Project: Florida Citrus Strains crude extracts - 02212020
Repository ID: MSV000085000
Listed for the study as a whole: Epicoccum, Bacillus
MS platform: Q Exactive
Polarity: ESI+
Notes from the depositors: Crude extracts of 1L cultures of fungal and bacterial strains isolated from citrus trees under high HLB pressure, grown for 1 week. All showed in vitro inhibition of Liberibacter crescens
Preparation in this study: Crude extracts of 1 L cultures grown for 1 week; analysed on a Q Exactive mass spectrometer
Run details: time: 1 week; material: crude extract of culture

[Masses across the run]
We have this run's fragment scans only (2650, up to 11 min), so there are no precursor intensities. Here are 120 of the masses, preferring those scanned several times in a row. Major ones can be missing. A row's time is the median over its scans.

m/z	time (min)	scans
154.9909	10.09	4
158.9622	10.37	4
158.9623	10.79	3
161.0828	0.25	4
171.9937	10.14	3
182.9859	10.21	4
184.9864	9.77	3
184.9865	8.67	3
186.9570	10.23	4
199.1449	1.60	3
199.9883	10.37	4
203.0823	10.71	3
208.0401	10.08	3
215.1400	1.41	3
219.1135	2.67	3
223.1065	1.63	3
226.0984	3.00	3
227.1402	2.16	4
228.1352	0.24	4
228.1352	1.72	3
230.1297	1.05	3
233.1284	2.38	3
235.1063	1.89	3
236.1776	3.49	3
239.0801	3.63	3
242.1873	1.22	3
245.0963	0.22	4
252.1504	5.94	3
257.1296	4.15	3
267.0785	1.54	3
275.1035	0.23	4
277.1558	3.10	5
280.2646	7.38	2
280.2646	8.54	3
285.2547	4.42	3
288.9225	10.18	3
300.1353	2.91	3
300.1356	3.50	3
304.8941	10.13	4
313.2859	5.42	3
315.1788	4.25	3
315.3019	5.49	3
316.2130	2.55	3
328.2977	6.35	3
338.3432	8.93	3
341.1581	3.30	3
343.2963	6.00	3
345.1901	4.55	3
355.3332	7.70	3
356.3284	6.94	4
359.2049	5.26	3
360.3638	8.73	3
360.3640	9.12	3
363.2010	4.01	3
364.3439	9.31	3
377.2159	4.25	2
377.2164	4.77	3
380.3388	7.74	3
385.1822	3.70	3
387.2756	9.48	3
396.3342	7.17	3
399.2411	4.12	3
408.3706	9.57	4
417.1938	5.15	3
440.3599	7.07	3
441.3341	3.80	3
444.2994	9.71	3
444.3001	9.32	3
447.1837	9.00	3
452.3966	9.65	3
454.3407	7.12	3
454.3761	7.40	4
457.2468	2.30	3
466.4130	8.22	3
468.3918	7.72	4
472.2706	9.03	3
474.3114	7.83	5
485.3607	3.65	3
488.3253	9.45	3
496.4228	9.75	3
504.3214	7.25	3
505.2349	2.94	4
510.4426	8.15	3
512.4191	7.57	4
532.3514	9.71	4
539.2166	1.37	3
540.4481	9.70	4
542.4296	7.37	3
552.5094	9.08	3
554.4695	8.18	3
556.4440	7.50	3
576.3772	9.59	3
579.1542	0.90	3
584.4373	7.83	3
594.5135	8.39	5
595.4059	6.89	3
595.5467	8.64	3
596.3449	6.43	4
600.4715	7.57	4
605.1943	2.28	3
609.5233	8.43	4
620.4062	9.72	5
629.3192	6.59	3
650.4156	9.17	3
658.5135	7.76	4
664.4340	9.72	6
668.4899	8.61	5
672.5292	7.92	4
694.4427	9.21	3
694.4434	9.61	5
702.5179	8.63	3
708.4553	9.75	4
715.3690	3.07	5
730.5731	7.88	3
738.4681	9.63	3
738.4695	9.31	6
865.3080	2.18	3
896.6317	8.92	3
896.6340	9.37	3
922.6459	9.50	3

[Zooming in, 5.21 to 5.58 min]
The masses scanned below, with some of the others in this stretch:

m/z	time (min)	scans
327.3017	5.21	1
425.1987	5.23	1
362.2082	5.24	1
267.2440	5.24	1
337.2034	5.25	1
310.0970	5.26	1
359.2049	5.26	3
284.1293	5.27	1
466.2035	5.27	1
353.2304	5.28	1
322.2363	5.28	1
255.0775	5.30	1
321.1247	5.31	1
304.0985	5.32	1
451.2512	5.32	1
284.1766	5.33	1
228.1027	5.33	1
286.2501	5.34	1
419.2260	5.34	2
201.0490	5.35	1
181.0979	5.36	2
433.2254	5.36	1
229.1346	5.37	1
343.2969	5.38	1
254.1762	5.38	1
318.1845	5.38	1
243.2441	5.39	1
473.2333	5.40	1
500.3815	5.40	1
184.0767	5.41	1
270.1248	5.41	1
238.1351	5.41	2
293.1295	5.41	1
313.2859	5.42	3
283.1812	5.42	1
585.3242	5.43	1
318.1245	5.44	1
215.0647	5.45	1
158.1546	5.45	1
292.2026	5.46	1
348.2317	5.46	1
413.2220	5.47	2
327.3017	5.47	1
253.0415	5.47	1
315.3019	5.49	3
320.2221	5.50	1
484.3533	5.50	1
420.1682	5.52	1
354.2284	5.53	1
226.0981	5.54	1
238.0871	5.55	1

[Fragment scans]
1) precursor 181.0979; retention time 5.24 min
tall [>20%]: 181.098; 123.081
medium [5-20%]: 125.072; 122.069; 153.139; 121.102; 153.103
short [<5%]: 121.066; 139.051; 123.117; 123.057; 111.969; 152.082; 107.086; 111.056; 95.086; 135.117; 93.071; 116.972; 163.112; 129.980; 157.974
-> The ion is C9H13N2O2+. Confidence 0.94.
Fragment ions: 181.098 = C9H13N2O2+ (precursor); 153.103 = C8H13N2O+ (CO lost); 139.051 = C6H7N2O2+ (C3H6 lost); 125.072 = C6H9N2O+ (C3H4O lost); 123.081 = C8H11O+ (CH2N2O lost); 123.057 = C6H7N2O+ (C3H6O lost); 121.066 = C8H9O+ (CH4N2O lost); 107.086 = C8H11+ (CH2N2O2 lost)

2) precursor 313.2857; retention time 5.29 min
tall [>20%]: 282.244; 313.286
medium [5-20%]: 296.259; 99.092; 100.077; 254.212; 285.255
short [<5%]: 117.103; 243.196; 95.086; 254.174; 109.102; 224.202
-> Ion C18H37N2O2+, likely [M+H]+ of C18H36N2O2; structure open. Confidence 0.95.
Fragment ions: 313.286 = C18H37N2O2+ (precursor); 296.259 = C18H34NO2+ (NH3 lost); 285.255 = C16H33N2O2+ (C2H4 lost); 282.244 = C17H32NO2+ (CH5N lost); 254.212 = C15H28NO2+ (C3H9N lost); 117.103 = C5H13N2O+ (C13H24O lost); 100.077 = C5H10NO+; 99.092 = C5H11N2+

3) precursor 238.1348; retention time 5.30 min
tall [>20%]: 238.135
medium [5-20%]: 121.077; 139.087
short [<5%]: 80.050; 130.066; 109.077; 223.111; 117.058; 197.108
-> Ion C15H16N3+, likely [M+H]+ of C15H15N3; structure open. Confidence 1.00. Class: Indoles and derivatives.
Structure candidates for C15H15N3 [M+H]+, most likely first: Cc1cnc(Cc2c[nH]c3ccccc23)c(C)n1 (in silico) 8%; Cc1cnc(C)c(Cc2c[nH]c3ccccc23)n1 (in silico) 7%; other 85%
Fragment ions: 238.135 = C15H16N3+ (precursor); 130.066 = C9H8N+ (C6H8N2 lost); 121.077 = C7H9N2+ (C8H7N lost); 109.077 = C6H9N2+ (C9H7N lost); 80.050 = C5H6N+ (C10H10N2 lost)

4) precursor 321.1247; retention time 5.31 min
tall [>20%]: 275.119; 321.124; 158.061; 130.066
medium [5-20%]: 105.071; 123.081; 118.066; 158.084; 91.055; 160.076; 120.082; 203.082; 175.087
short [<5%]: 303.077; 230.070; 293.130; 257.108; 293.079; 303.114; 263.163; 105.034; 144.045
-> The ion is C19H17N2O3+. Confidence 0.99.
Fragment ions: 321.124 = C19H17N2O3+ (precursor); 293.130 = C18H17N2O2+ (CO lost); 275.119 = C18H15N2O+ (CH2O2 lost); 257.108 = C18H13N2+ (CH2O2 + H2O lost); 203.082 = C11H11N2O2+ (C8H6O lost); 175.087 = C10H11N2O+ (C9H6O2 lost); 160.076 = C10H10NO+ (C9H7NO2 lost); 158.061 = C10H8NO+ (C9H9NO2 lost); 130.066 = C9H8N+ (C10H9NO3 lost); 123.081 = C8H11O+ (C11H6N2O2 lost); 120.082 = C8H10N+; 118.066 = C8H8N+; 105.071 = C8H9+; 91.055 = C7H7+

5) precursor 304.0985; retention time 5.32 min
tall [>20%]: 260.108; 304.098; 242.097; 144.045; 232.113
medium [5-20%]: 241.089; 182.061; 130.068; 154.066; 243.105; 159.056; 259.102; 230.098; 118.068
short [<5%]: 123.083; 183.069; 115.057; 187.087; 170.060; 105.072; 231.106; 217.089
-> Ion C19H14NO3+, likely [M+H]+ of C19H13NO3; structure open. Confidence 0.85.
Fragment ions: 304.098 = C19H14NO3+ (precursor); 260.108 = C18H14NO+ (CO2 lost); 243.105 = C18H13N+•; 242.097 = C18H12N+ (CH2O3 lost); 241.089 = C18H11N+•; 232.113 = C17H14N+ (C2O3 lost); 230.098 = C17H12N+ (C2H2O3 lost); 182.061 = C12H8NO+ (C7H6O2 lost); 154.066 = C11H8N+ (C8H6O3 lost); 144.045 = C9H6NO+ (C10H8O2 lost)

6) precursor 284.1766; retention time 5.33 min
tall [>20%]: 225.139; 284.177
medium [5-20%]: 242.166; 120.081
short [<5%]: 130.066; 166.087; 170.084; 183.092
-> Tentative composition C17H22N3O+. Confidence 0.77.
Fragment ions: 284.177 = C17H22N3O+ (precursor); 242.166 = C15H20N3+ (C2H2O lost); 225.139 = C15H17N2+ (C2H5NO lost); 130.066 = C9H8N+ (C8H14N2O lost); 120.081 = C8H10N+ (C9H12N2O lost)

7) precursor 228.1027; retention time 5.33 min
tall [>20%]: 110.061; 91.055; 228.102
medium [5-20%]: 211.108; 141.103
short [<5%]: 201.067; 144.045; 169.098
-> Ion C14H14NO2+, likely [M+H]+ of C14H13NO2; structure open. Confidence 0.84.
Fragment ions: 228.102 = C14H14NO2+ (precursor); 110.061 = C6H8NO+ (C8H6O lost); 91.055 = C7H7+ (C7H7NO2 lost)

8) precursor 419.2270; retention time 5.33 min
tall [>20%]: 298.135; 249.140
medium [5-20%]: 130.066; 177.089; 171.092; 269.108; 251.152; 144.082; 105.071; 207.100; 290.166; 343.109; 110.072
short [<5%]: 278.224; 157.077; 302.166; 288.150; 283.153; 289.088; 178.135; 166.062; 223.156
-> Tentative composition C16H31N6O7+. This scan alone may not settle the call.

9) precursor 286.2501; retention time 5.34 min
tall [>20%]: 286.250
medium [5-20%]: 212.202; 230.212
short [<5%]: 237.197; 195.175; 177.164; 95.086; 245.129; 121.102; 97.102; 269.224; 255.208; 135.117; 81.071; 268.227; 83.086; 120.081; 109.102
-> Formula only (level 4): C15H31N3O2, [M+H]+.
Fragment ions: 286.250 = C15H32N3O2+ (precursor); 269.224 = C15H29N2O2+ (NH3 lost); 255.208 = C14H27N2O2+ (CH5N lost); 237.197 = C14H25N2O+; 230.212 = C13H28NO2+ (C2H4N2 lost); 212.202 = C13H26NO+ (C2H6N2O lost); 195.175 = C13H23O+ (C2H9N3O lost); 177.164 = C13H21+; 135.117 = C10H15+; 121.102 = C9H13+; 120.081 = C8H10N+; 97.102 = C7H13+ (C8H19N3O2 lost); 95.086 = C7H11+ (C8H21N3O2 lost); 83.086 = C6H11+; 81.071 = C6H9+

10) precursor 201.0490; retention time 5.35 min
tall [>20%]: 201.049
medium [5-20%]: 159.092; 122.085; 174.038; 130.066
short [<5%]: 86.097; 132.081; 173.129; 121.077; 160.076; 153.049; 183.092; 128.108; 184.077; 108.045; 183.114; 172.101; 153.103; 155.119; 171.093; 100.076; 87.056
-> Mass differences fit HCN to 174.038. Formula: undetermined. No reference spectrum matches.

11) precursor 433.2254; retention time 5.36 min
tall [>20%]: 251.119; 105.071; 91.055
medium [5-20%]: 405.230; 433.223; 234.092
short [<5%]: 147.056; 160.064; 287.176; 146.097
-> Tentative composition C25H29N4O3+. Confidence 0.75.
Fragment ions: 433.223 = C25H29N4O3+ (precursor); 405.230 = C24H29N4O2+ (CO lost); 251.119 = C16H15N2O+ (C9H14N2O2 lost); 234.092 = C16H12NO+ (C9H17N3O2 lost); 147.056 = C8H7N2O+; 105.071 = C8H9+; 91.055 = C7H7+

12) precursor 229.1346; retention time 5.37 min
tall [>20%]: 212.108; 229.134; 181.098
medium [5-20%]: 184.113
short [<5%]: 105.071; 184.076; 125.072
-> The ion is C14H17N2O+. Confidence 1.00.
Fragment ions: 229.134 = C14H17N2O+ (precursor); 212.108 = C14H14NO+ (NH3 lost); 184.113 = C13H14N+ (CH3NO lost); 184.076 = C12H10NO+ (C2H7N lost); 105.071 = C8H9+ (C6H8N2O lost)

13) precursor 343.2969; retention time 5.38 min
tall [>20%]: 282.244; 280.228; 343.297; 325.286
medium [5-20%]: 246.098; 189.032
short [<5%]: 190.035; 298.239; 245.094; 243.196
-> The ion is C19H39N2O3+. Confidence 0.97.
Fragment ions: 343.297 = C19H39N2O3+ (precursor); 325.286 = C19H37N2O2+ (H2O lost); 282.244 = C17H32NO2+ (C2H7NO lost); 280.228 = C17H30NO2+

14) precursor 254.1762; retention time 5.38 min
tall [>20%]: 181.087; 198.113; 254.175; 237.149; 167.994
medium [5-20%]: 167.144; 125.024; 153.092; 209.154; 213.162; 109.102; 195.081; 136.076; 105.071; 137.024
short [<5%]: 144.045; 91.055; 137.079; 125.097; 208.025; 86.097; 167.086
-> The ion is C14H24NO3+. Confidence 0.99.
Fragment ions: 254.175 = C14H24NO3+ (precursor); 237.149 = C14H21O3+ (NH3 lost); 209.154 = C13H21O2+ (CH3NO lost); 198.113 = C10H16NO3+ (C4H8 lost); 181.087 = C10H13O3+ (C4H11N lost); 167.144 = C11H19O+ (C3H5NO2 lost); 153.092 = C9H13O2+ (C5H11NO lost); 137.024 = C7H5O3+; 136.076 = C8H10NO+ (C6H14O2 lost); 125.024 = C6H5O3+ (C8H19N lost); 109.102 = C8H13+ (C6H11NO3 lost); 105.071 = C8H9+ (C6H15NO3 lost)

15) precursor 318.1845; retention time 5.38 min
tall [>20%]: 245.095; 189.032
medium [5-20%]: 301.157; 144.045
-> Tentative composition C15H29NO4P+. Confidence 0.77.
Fragment ions: 301.157 = C15H26O4P+ (NH3 lost); 245.095 = C11H18O4P+ (C4H11N lost); 189.032 = C7H10O4P+ (C8H19N lost); 144.045 = C9H6NO+

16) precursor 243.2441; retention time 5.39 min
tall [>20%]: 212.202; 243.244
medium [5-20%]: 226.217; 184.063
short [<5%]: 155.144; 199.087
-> Ion C14H31N2O+, likely [M+H]+ of C14H30N2O; structure open. Confidence 0.99.
Structure candidates for C14H30N2O [M+H]+, most likely first: N-[3-(methylamino)propyl]decanamide, CCCCCCCCCC(=O)NCCCNC (in silico) 18%; other 82%
Fragment ions: 243.244 = C14H31N2O+ (precursor); 226.217 = C14H28NO+ (NH3 lost); 212.202 = C13H26NO+ (CH5N lost); 155.144 = C10H19O+ (C4H12N2 lost)

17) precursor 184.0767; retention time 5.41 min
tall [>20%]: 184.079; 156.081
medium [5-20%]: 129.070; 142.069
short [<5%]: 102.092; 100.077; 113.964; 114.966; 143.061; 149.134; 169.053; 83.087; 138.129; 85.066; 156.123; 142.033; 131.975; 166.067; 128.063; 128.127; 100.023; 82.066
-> Mass differences fit CO to 156.081. Fragments with one fitting formula: 156.081 C11H10N+, 143.061 C9H7N2+, 129.070 C10H9+. Formula: undetermined. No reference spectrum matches.

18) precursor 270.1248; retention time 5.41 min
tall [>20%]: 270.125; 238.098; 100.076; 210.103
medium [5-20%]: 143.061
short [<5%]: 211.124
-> Ion C15H16N3O2+, likely [M+H]+ of C15H15N3O2; structure open. Confidence 0.76.
Fragment ions: 270.125 = C15H16N3O2+ (precursor); 238.098 = C14H12N3O+ (CH4O lost); 210.103 = C13H12N3+ (C2H4O2 lost); 143.061 = C9H7N2+ (C6H9NO2 lost); 100.076 = C5H10NO+ (C10H6N2O lost)

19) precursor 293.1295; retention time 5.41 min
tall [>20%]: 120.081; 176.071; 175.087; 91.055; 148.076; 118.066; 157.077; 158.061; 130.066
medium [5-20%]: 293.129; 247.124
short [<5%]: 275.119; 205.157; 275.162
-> Ion C18H17N2O2+, likely [M+H]+ of C18H16N2O2; structure open. Confidence 0.98.
Fragment ions: 293.129 = C18H17N2O2+ (precursor); 275.119 = C18H15N2O+ (H2O lost); 247.124 = C17H15N2+ (CH2O2 lost); 176.071 = C10H10NO2+ (C8H7N lost); 175.087 = C10H11N2O+ (C8H6O lost); 158.061 = C10H8NO+ (C8H9NO lost); 157.077 = C10H9N2+ (C8H8O2 lost); 148.076 = C9H10NO+ (C9H7NO lost); 130.066 = C9H8N+ (C9H9NO2 lost); 120.081 = C8H10N+ (C10H7NO2 lost); 118.066 = C8H8N+ (C10H9NO2 lost); 91.055 = C7H7+

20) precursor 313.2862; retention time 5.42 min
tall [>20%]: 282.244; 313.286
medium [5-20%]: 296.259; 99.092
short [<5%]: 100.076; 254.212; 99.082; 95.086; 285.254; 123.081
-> Ion C18H37N2O2+, likely [M+H]+ of C18H36N2O2; structure open. Confidence 0.96.
Fragment ions: 313.286 = C18H37N2O2+ (precursor); 296.259 = C18H34NO2+ (NH3 lost); 282.244 = C17H32NO2+ (CH5N lost); 99.092 = C5H11N2+

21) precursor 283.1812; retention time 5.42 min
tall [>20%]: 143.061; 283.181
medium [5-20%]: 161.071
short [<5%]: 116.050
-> Ion C18H23N2O+, likely [M+H]+ of C18H22N2O; structure open. Confidence 0.91.
Structure candidates for C18H22N2O [M+H]+, most likely first: (4-aminoquinolin-2-yl)-(2-ethylcyclohexyl)methanone, CCC1CCCCC1C(=O)c1cc(N)c2ccccc2n1 15%; (4-aminoquinolin-2-yl)-(3,5-dimethylcyclohexyl)methanone, CC1CC(C)CC(C(=O)c2cc(N)c3ccccc3n2)C1 4%; other 81%
Fragment ions: 283.181 = C18H23N2O+ (precursor); 161.071 = C9H9N2O+ (C9H14 lost); 143.061 = C9H7N2+ (C9H16O lost)

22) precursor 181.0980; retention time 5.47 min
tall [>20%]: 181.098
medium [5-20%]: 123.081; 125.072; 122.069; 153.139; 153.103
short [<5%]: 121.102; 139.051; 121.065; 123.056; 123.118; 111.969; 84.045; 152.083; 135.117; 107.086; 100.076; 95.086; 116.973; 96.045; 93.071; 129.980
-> The ion is C9H13N2O2+. Confidence 0.94.
Fragment ions: 181.098 = C9H13N2O2+ (precursor); 153.103 = C8H13N2O+ (CO lost); 139.051 = C6H7N2O2+ (C3H6 lost); 125.072 = C6H9N2O+ (C3H4O lost); 123.081 = C8H11O+ (CH2N2O lost); 123.056 = C6H7N2O+ (C3H6O lost); 121.065 = C8H9O+ (CH4N2O lost); 107.086 = C8H11+ (CH2N2O2 lost); 100.076 = C5H10NO+ (C4H3NO lost); 96.045 = C5H6NO+ (C4H7NO lost); 95.086 = C7H11+ (C2H2N2O2 lost); 93.071 = C7H9+ (C2H4N2O2 lost); 84.045 = C4H6NO+ (C5H7NO lost)

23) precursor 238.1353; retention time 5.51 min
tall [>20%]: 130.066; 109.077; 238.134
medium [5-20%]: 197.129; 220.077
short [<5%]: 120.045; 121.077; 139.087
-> Ion C15H16N3+, likely [M+H]+ of C15H15N3; structure open. Confidence 0.97. Class: Indoles and derivatives.
Structure candidates for C15H15N3 [M+H]+, most likely first: N-(1H-indol-3-ylmethyl)-1-pyridin-4-ylmethanamine, c1ccc2c(CNCc3ccncc3)c[nH]c2c1 10%; 6-[2-(1H-indol-6-yl)ethyl]pyridin-2-amine, Nc1cccc(CCc2ccc3cc[nH]c3c2)n1 4%; N-(1H-indol-3-ylmethyl)-1-pyridin-3-ylmethanamine, c1cncc(CNCc2c[nH]c3ccccc23)c1 3%; other 83%
Fragment ions: 238.134 = C15H16N3+ (precursor); 130.066 = C9H8N+ (C6H8N2 lost); 109.077 = C6H9N2+ (C9H7N lost)

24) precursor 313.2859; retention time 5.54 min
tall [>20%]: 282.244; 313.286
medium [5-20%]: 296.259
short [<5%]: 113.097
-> Ion C18H37N2O2+, likely [M+H]+ of C18H36N2O2; structure open. Confidence 0.97.
Fragment ions: 313.286 = C18H37N2O2+ (precursor); 296.259 = C18H34NO2+ (NH3 lost); 282.244 = C17H32NO2+ (CH5N lost)

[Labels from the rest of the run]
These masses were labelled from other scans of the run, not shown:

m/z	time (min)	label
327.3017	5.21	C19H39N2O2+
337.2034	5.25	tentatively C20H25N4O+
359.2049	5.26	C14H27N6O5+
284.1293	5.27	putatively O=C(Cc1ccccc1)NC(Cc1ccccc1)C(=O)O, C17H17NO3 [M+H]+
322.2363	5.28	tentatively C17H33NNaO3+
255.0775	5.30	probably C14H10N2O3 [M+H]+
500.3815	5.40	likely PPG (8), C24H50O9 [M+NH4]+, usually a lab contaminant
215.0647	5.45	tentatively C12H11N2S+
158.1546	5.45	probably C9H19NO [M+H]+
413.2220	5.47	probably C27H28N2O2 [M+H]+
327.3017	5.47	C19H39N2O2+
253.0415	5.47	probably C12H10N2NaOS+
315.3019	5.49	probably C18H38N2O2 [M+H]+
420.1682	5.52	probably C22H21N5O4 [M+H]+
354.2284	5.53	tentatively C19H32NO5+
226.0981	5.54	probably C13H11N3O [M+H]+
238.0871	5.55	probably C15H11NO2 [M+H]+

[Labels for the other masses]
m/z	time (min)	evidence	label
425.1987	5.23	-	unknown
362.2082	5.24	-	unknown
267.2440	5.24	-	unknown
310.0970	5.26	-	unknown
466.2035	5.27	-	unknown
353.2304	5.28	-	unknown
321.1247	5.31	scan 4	C19H17N2O3+
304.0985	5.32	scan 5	probably C19H13NO3 [M+H]+
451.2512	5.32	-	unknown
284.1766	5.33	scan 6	tentatively C17H22N3O+
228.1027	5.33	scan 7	probably C14H13NO2 [M+H]+
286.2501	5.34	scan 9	probably C15H31N3O2 [M+H]+
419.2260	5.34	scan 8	tentatively C16H31N6O7+
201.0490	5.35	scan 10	unknown
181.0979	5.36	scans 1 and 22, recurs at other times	C9H13N2O2+ (perhaps background, or a peak's tail)
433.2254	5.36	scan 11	tentatively C25H29N4O3+
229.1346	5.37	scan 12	C14H17N2O+
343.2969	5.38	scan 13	C19H39N2O3+
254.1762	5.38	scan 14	C14H24NO3+
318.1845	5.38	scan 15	tentatively C15H29NO4P+
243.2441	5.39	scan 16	probably C14H30N2O [M+H]+
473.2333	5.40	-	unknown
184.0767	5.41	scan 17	unknown
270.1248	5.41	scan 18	probably C15H15N3O2 [M+H]+
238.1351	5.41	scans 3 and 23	probably C15H15N3 [M+H]+
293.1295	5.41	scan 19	probably C18H16N2O2 [M+H]+
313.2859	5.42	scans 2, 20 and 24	probably C18H36N2O2 [M+H]+
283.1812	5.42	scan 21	probably C18H22N2O [M+H]+
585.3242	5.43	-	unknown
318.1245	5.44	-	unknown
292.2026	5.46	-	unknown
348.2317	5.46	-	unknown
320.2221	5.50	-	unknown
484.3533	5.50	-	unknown